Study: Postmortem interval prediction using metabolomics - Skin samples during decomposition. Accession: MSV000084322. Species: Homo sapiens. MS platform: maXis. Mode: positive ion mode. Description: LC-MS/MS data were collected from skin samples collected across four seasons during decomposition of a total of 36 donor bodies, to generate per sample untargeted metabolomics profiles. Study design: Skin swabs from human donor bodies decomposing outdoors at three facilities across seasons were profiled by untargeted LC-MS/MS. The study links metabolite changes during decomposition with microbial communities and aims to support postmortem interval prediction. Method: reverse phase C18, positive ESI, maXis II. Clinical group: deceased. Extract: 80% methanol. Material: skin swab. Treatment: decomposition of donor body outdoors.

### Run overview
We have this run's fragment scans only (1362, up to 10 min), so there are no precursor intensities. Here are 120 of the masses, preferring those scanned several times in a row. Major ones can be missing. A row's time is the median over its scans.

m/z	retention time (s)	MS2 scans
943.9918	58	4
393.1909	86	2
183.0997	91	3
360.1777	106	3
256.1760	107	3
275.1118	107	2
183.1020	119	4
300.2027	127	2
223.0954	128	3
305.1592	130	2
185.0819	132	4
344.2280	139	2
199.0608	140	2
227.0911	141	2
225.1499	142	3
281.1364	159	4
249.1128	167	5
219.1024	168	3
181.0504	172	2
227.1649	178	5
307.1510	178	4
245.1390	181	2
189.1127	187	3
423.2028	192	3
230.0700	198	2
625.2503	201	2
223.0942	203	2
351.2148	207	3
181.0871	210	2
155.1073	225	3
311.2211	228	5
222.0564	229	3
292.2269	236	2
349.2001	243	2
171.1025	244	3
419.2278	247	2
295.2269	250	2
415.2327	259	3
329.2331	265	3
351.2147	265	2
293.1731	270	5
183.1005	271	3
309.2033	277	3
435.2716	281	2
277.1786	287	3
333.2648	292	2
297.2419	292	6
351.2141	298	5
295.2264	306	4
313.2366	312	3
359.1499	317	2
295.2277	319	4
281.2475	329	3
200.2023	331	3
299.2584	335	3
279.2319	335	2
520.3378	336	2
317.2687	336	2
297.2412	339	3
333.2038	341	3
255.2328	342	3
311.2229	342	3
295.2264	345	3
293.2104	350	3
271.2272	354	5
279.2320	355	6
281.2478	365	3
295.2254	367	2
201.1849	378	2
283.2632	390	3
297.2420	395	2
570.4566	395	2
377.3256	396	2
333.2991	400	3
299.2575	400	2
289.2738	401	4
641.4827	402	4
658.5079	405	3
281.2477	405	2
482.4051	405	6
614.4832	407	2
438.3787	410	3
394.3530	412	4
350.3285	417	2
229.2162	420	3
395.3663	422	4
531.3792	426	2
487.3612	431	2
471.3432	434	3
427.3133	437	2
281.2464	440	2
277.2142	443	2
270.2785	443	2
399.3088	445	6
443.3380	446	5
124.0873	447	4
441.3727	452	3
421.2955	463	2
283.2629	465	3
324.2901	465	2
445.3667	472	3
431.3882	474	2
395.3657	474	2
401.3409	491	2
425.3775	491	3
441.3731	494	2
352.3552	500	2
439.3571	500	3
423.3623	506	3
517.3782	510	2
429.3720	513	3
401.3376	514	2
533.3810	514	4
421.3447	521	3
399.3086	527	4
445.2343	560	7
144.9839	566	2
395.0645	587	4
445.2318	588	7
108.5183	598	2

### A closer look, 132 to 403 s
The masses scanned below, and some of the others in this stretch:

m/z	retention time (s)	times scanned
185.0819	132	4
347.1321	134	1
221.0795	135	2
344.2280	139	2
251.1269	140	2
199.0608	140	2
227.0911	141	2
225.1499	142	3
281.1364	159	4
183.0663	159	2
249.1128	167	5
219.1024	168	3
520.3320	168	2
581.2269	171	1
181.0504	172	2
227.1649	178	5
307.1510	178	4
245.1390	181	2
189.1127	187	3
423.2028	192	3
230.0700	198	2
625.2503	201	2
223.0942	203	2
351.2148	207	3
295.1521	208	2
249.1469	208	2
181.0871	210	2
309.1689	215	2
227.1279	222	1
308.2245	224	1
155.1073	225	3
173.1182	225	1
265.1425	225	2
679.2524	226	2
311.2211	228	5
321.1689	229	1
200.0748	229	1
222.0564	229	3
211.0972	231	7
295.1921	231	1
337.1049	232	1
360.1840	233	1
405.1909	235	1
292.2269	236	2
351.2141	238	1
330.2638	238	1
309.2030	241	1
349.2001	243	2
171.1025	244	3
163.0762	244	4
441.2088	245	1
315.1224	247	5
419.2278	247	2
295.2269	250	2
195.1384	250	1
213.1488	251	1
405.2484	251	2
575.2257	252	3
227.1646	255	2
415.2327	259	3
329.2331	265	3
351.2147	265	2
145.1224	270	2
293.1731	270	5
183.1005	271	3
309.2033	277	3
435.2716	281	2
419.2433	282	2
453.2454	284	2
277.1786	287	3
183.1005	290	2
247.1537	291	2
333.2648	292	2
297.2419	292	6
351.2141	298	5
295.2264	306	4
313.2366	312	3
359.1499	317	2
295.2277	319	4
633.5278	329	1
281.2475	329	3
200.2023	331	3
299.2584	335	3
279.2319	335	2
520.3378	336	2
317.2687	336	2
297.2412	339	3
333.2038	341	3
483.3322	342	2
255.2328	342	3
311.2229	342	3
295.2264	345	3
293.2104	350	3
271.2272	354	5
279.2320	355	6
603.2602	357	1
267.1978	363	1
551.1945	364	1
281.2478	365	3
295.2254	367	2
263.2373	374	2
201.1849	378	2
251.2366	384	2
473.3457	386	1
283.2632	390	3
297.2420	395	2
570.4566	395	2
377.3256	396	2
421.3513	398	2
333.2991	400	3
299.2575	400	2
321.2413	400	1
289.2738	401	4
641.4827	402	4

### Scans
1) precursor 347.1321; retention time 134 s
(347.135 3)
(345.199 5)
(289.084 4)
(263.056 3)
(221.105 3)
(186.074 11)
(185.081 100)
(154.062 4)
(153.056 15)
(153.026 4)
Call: Ion C15H23O9+, likely [M+H]+ of C15H22O9; structure open. Confidence 0.91.
Structure candidates for C15H22O9 [M+H]+, most likely first:
  COc1cc(COC2OC(CO)C(O)C(O)C2O)cc(OC)c1O (0.18)
  other (0.82)
Annotated peaks:
  347.135 C15H23O9+ (precursor)
  185.081 C9H13O4+ (loss of C6H10O5)
  153.056 C8H9O3+ (loss of C7H14O6)

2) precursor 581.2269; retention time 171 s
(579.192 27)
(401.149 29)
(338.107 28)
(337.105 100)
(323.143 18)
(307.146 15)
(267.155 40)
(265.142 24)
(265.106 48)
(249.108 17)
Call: Formula candidates: C26H37N4O9S+ 0.29.

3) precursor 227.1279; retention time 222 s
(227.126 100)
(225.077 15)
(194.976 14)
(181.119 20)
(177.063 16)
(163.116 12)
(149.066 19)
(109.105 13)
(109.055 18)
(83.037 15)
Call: Ion formula C12H19O4+; adduct and structure open. This scan alone may not settle the call.

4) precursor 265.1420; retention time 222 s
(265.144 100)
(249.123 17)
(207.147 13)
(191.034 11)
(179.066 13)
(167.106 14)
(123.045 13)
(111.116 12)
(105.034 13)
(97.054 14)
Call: Best ion formula, uncertain: C15H21O4+. This scan alone may not settle the call.

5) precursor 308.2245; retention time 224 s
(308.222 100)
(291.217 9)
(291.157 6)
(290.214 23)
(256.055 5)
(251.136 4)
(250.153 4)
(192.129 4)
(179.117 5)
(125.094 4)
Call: Best ion formula, uncertain: C18H30NO3+. This scan alone may not settle the call.

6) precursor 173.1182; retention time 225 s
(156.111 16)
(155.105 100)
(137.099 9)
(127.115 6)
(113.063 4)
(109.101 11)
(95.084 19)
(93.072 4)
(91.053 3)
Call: Best ion formula, uncertain: C9H17O3+. This scan alone may not settle the call.

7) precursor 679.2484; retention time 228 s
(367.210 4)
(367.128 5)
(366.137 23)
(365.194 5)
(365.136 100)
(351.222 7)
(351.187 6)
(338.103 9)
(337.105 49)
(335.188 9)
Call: Best ion formula, uncertain: C35H35N8O5S+. This scan alone may not settle the call. Confidence 0.65.
Structure candidates for C35H34N8O5S [M+H]+, most likely first:
  [C-]#[N+]C(=Cc1cc2c(s1)-c1ccc(N(C)CCOC(=O)NCc3ccc(COc4nc(N)nc5nc[nH]c45)cc3)cc1C2(C)C)C(=O)OC (0.18)
  COC(=O)C(C#N)=Cc1cc2c(s1)-c1ccc(N(C)CCOC(=O)NCc3ccc(COc4nc(N)nc5nc[nH]c45)cc3)cc1C2(C)C (0.10)
  other (0.72)

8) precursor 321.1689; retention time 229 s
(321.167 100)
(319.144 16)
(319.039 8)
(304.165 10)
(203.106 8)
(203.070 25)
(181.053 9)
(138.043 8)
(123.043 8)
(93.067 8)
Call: Best ion formula, uncertain: C18H25O5+.

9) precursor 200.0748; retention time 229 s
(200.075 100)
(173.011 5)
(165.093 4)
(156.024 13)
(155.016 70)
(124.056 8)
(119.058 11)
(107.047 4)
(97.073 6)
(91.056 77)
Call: Ion formula C9H14NO2S+; adduct and structure open. Confidence 1.00. Likely class: Benzene and substituted derivatives.
Annotated peaks:
  200.075 C9H14NO2S+ (precursor)
  155.016 C7H7O2S+ (loss of C2H7N)
  91.056 C7H7+ (loss of C2H7NO2S)

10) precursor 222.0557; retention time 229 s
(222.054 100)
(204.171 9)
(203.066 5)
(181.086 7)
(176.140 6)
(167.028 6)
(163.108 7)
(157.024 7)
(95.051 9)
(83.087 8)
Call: Ion formula C9H13NNaO2S+; adduct and structure open. Another ion of the same compound would help confirm this.

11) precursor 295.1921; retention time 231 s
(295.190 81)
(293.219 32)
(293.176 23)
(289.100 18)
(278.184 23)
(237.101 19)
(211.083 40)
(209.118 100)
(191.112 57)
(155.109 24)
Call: Best ion formula, uncertain: C17H27O4+. This scan alone may not settle the call. Some main peaks are unassigned, so the spectrum may be mixed.

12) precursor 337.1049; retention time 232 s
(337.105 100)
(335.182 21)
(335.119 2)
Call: Best ion formula, uncertain: C18H18NaO5+. Another ion of the same compound would help confirm this.

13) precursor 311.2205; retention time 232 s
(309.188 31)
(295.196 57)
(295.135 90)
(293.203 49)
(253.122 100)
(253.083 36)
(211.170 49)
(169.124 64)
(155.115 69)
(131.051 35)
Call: Best ion formula, uncertain: C18H31O4+. This scan alone may not settle the call. Some main peaks are unassigned, so the spectrum may be mixed.

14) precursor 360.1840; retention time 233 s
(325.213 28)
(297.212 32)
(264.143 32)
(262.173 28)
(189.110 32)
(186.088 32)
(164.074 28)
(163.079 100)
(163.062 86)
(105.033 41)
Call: No annotation.

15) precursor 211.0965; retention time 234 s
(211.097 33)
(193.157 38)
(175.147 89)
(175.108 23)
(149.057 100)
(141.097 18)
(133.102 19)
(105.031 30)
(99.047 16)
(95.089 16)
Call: Best ion formula, uncertain: C11H15O4+. Some main peaks are unassigned, so the spectrum may be mixed.

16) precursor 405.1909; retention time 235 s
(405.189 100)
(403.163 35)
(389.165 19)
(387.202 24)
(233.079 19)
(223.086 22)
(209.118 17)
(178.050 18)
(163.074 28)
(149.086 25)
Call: Best ion formula, uncertain: C22H29O7+. The call may need more than this one scan. Some main peaks are unassigned, so the spectrum may be mixed.

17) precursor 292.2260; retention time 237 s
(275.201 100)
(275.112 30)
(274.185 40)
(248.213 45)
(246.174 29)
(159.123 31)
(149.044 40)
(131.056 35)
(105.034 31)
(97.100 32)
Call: Neutral losses: NH3 to 275.201. By mass alone: 97.100 C7H13+.

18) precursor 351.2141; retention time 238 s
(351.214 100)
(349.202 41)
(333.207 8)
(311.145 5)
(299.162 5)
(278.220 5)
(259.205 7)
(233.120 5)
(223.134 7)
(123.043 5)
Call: Best ion formula, uncertain: C20H31O5+. This scan alone may not settle the call.

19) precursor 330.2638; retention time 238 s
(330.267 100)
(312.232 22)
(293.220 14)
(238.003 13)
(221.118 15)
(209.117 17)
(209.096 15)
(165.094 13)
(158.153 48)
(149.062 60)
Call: Best ion formula, uncertain: C18H36NO4+. This scan alone may not settle the call.

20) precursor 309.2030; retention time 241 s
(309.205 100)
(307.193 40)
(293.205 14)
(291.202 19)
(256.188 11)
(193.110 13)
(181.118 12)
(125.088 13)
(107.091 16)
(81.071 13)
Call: Best ion formula, uncertain: C18H29O4+. This scan alone may not settle the call.

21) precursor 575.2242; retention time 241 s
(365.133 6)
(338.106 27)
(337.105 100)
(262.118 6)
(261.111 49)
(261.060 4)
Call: Ion C31H36NaO9+, likely [M+Na]+ of C31H36O9; structure open. This scan alone may not settle the call. Confidence 0.74.
Annotated peaks:
  365.133 C20H22NaO5+

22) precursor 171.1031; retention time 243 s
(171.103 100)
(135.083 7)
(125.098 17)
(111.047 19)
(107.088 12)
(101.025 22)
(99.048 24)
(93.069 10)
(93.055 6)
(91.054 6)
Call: Ion formula C9H15O3+; adduct and structure open. This scan alone may not settle the call.

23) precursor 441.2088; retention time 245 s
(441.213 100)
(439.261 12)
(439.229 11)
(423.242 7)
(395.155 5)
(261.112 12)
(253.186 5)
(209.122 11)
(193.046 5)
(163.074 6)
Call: Best ion formula, uncertain: C20H34NaO9+. Another ion of the same compound would help confirm this.

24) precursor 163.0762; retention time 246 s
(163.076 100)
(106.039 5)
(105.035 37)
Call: Best ion formula, uncertain: C10H11O2+. Possibly formed in the source. Confidence 0.64.
Annotated peaks:
  163.076 C10H11O2+ (precursor)
  105.035 C7H5O+ (loss of C3H6O)

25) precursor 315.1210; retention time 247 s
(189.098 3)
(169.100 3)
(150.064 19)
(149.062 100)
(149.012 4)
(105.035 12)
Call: Best ion formula, uncertain: C18H19O5+. This scan alone may not settle the call. Some main peaks are unassigned, so the spectrum may be mixed.

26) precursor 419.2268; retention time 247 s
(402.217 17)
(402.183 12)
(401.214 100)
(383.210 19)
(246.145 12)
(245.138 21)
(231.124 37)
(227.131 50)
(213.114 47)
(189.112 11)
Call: Best ion formula, uncertain: C20H35O9+.
Annotated peaks:
  401.214 C20H33O8+ (loss of H2O)
  383.210 C20H31O7+ (loss of 2 H2O)
  245.138 C12H21O5+ (loss of C8H14O4)
  231.124 C11H19O5+ (loss of C9H16O4)
  213.114 C11H17O4+
  189.112 C9H17O4+

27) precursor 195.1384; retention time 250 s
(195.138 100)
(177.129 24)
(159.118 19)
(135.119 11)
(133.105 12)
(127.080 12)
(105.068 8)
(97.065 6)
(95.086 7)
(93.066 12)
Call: Ion formula C12H19O2+; adduct and structure open.

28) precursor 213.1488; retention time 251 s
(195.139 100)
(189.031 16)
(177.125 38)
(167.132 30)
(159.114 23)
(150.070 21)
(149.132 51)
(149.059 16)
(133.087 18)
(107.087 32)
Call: Ion C12H21O3+, likely [M+H]+ of C12H20O3; structure open.

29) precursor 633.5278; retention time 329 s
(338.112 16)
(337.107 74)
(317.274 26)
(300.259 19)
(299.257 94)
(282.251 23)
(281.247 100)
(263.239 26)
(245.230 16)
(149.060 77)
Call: Ion formula C36H73O8+; adduct and structure open. Confidence 1.00. Likely class: Fatty Acyls.
Annotated peaks:
  299.257 C18H35O3+
  281.247 C18H33O2+
  263.239 C18H31O+
  149.060 C9H9O2+

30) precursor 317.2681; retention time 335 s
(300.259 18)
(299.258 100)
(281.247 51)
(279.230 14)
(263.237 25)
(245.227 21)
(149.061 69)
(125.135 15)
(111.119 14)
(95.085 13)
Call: Ion C18H37O4+, likely [M+H]+ of C18H36O4; structure open. Confidence 0.88.
Structure candidates for C18H36O4 [M+H]+, most likely first:
  9,10-Dihydroxystearic acid, CCCCCCCCC(O)C(O)CCCCCCCC(=O)O (0.15)
  4,14-dihydroxy-octadecanoic acid, CCCCC(O)CCCCCCCCCC(O)CCC(=O)O (0.03)
  other (0.82)
Annotated peaks:
  299.258 C18H35O3+ (loss of H2O)
  281.247 C18H33O2+ (loss of 2 H2O)
  263.237 C18H31O+ (loss of 3 H2O)
  245.227 C18H29+
  111.119 C8H15+
  95.085 C7H11+

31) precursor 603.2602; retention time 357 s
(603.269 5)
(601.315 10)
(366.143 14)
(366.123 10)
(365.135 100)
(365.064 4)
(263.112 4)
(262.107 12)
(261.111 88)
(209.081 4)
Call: Formula candidates: C35H39O9+ 0.18.

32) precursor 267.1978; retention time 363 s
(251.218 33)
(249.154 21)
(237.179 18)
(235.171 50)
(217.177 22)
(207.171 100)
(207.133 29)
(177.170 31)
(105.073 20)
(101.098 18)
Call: Neutral losses: CH4O to 235.171. By mass alone: 101.098 C6H13O+.

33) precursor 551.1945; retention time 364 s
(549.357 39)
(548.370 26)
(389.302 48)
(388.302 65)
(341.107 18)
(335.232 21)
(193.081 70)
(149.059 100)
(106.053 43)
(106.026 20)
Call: Best ion formula, uncertain: C30H31O10+. This scan alone may not settle the call. Some main peaks are unassigned, so the spectrum may be mixed.

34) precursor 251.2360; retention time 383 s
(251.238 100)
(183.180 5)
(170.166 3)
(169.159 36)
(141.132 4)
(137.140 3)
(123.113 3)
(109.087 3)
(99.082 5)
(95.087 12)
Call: Best ion formula, uncertain: C17H31O+. Confidence 0.60.
Structure candidates for C17H30O [M+H]+, most likely first:
  12-(2-Cyclopenten-1-yl)-2-dodecanone, CC(=O)CCCCCCCCCCC1C=CCC1 (0.15)
  Faranal, CCC(C)=CCCC(C)=CCC(C)C(C)CC=O (0.05)
  other (0.80)
Annotated peaks:
  251.238 C17H31O+ (precursor)
  169.159 C11H21O+ (loss of C6H10)
  99.082 C6H11O+ (loss of C11H20)
  95.087 C7H11+ (loss of C10H20O)

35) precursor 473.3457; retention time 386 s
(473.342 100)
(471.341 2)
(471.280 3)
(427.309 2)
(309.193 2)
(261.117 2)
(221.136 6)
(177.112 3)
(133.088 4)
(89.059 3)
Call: Ion C26H49O7+, likely [M+H]+ of C26H48O7; structure open.

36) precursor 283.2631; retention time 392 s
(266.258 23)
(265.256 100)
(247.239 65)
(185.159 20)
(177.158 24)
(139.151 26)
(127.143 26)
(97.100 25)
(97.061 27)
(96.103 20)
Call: Best ion formula, uncertain: C18H35O2+. Some main peaks are unassigned, so the spectrum may be mixed.

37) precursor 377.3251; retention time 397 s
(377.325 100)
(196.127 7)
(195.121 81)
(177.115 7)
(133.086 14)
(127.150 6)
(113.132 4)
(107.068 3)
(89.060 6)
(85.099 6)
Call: Ion C21H45O5+, likely [M+H]+ of C21H44O5; structure open. This scan alone may not settle the call. Confidence 0.87.
Structure candidates for C21H44O5 [M+H]+, most likely first:
  2-[2-[2-(2-tridecoxyethoxy)ethoxy]ethoxy]ethanol, CCCCCCCCCCCCCOCCOCCOCCOCCO (0.31)
  1-[2-[2-[2-(2-pentoxyethoxy)ethoxy]ethoxy]ethoxy]octane, CCCCCCCCOCCOCCOCCOCCOCCCCC (0.04)
  1-[2-[2-[2-(2-hexoxyethoxy)ethoxy]ethoxy]ethoxy]heptane, CCCCCCCOCCOCCOCCOCCOCCCCCC (0.03)
  2-[2-[2-(2-tridecan-6-yloxyethoxy)ethoxy]ethoxy]ethanol, CCCCCCCC(CCCCC)OCCOCCOCCOCCO (0.03)
  other (0.59)
Annotated peaks:
  377.325 C21H45O5+ (precursor)
  195.121 C8H19O5+ (loss of C13H26)
  113.132 C8H17+

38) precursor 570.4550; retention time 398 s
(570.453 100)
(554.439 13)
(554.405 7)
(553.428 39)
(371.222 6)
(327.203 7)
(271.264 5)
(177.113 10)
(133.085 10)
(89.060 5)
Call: Ion C29H64NO9+, likely [M+NH4]+ of C29H60O9; structure open. Confidence 0.90. Likely class: Organooxygen compounds.
Structure candidates for C29H60O9 [M+NH4]+, most likely first:
  CCCCCCCCCCCCCOCCOCCOCCOCCOCCOCCOCCOCCO (0.33)
  CC(C)CCCCCCCCCCOCCOCCOCCOCCOCCOCCOCCOCCO (0.07)
  other (0.60)
Annotated peaks:
  570.453 C29H64NO9+ (precursor)
  553.428 C29H61O9+ (loss of NH3)
  327.203 C14H31O8+
  271.264 C17H35O2+
  177.113 C8H17O4+
  133.085 C6H13O3+
  89.060 C4H9O2+

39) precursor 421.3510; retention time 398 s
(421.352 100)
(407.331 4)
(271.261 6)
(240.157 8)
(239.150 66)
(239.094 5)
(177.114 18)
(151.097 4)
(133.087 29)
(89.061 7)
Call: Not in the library, but it fragments like Laureth-5 (CCCCCCCCCCCCOCCOCCOCCOCCOCCO) offset by +14.0157 = +CH2. 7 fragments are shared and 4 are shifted. Likely C23H48O6, observed as [M+H]+. The formula is firmer than the structure.
Annotated peaks:
  421.352 C23H49O6+ (precursor)
  239.150 C10H23O6+ (loss of C13H26)
  151.097 C6H15O4+

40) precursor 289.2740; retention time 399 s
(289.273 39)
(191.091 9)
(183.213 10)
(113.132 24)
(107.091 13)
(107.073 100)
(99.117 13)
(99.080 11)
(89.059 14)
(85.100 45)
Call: Ion formula C17H37O3+; adduct and structure open. This scan alone may not settle the call.

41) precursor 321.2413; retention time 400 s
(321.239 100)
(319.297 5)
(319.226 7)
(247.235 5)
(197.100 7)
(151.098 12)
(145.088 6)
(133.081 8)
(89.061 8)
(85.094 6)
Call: Best ion formula, uncertain: C20H33O3+. This scan alone may not settle the call.

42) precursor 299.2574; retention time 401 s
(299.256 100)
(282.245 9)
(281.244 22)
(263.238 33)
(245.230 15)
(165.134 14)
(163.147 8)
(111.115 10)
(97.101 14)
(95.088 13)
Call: Best ion formula, uncertain: C18H35O3+.

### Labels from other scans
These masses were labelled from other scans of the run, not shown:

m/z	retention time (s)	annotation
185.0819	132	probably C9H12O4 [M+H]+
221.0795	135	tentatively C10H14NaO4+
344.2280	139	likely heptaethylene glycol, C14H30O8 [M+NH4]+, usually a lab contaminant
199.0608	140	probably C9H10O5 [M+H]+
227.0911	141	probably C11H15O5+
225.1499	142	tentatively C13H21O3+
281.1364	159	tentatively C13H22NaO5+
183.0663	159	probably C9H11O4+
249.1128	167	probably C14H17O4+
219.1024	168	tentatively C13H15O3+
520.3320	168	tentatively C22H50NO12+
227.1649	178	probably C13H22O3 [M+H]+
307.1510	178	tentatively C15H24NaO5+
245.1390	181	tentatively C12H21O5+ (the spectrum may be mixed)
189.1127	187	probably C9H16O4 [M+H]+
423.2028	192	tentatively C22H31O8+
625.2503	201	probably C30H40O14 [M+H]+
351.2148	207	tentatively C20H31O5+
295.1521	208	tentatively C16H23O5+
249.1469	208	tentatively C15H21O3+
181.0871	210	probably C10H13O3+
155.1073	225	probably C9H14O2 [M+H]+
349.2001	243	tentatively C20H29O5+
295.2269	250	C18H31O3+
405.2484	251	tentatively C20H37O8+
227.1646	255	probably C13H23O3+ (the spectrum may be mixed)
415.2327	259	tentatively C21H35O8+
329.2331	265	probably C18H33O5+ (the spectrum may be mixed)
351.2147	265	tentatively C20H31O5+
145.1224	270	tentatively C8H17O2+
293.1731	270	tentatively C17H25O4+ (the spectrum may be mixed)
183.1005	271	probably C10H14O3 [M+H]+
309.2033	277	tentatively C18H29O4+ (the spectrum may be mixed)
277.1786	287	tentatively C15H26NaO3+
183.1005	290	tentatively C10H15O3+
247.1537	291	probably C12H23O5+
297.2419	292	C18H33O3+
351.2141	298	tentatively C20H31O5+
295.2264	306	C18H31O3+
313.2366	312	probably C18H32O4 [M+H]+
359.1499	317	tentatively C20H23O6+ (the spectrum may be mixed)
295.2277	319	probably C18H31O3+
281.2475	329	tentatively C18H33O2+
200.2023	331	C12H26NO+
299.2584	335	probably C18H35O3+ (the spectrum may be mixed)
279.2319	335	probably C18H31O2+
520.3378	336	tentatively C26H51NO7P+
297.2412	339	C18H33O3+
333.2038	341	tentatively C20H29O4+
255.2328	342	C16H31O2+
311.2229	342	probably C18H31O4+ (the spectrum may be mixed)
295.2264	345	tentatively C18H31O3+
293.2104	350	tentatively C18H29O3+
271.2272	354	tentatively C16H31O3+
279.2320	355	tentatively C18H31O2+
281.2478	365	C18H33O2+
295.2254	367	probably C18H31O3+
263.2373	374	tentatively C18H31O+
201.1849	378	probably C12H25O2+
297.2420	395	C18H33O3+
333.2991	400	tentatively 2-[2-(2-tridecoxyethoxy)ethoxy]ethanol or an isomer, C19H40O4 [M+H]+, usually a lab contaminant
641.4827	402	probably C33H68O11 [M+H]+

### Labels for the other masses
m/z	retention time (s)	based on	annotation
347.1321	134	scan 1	probably C15H22O9 [M+H]+
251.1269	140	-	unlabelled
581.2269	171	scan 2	unlabelled
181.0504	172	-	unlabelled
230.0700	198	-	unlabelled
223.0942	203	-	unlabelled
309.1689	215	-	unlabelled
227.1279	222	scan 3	probably C12H19O4+
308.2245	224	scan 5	tentatively C18H30NO3+
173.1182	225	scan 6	tentatively C9H17O3+
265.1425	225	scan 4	tentatively C15H21O4+
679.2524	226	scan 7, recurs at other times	tentatively C35H35N8O5S+ (perhaps background, or a peak's tail)
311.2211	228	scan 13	tentatively C18H31O4+ (the spectrum may be mixed)
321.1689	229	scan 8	tentatively C18H25O5+
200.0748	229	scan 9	C9H14NO2S+
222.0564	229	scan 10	probably C9H13NNaO2S+
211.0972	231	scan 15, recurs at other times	tentatively C11H15O4+ (the spectrum may be mixed) (perhaps background, or a peak's tail)
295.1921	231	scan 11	tentatively C17H27O4+ (the spectrum may be mixed)
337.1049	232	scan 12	tentatively C18H18NaO5+
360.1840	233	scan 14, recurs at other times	unlabelled (perhaps background, or a peak's tail)
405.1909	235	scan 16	tentatively C22H29O7+ (the spectrum may be mixed)
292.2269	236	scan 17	unlabelled
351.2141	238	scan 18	tentatively C20H31O5+
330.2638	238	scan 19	tentatively C18H36NO4+
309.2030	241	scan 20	tentatively C18H29O4+
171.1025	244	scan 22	probably C9H15O3+
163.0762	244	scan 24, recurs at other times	tentatively C10H11O2+ (perhaps background, or a peak's tail)
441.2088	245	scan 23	tentatively C20H34NaO9+
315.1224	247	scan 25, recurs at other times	tentatively C18H19O5+ (the spectrum may be mixed) (perhaps background, or a peak's tail)
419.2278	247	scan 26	tentatively C20H35O9+
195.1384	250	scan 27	probably C12H19O2+
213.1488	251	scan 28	probably C12H20O3 [M+H]+
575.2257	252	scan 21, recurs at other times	probably C31H36O9 [M+Na]+ (perhaps background, or a peak's tail)
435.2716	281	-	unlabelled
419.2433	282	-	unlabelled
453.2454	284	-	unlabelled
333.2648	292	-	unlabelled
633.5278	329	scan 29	C36H73O8+
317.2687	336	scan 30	probably C18H36O4 [M+H]+
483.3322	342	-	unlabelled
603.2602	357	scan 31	unlabelled
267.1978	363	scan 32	unlabelled
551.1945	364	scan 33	tentatively C30H31O10+ (the spectrum may be mixed)
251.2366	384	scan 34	tentatively C17H31O+
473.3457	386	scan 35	probably C26H48O7 [M+H]+
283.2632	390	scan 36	tentatively C18H35O2+ (the spectrum may be mixed)
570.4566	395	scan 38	probably C29H60O9 [M+NH4]+, in a PEG-type series, so probably a contaminant
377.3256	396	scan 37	probably C21H44O5 [M+H]+
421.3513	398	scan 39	probably C23H48O6 [M+H]+
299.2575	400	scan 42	tentatively C18H35O3+
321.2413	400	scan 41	tentatively C20H33O3+
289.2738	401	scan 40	probably C17H37O3+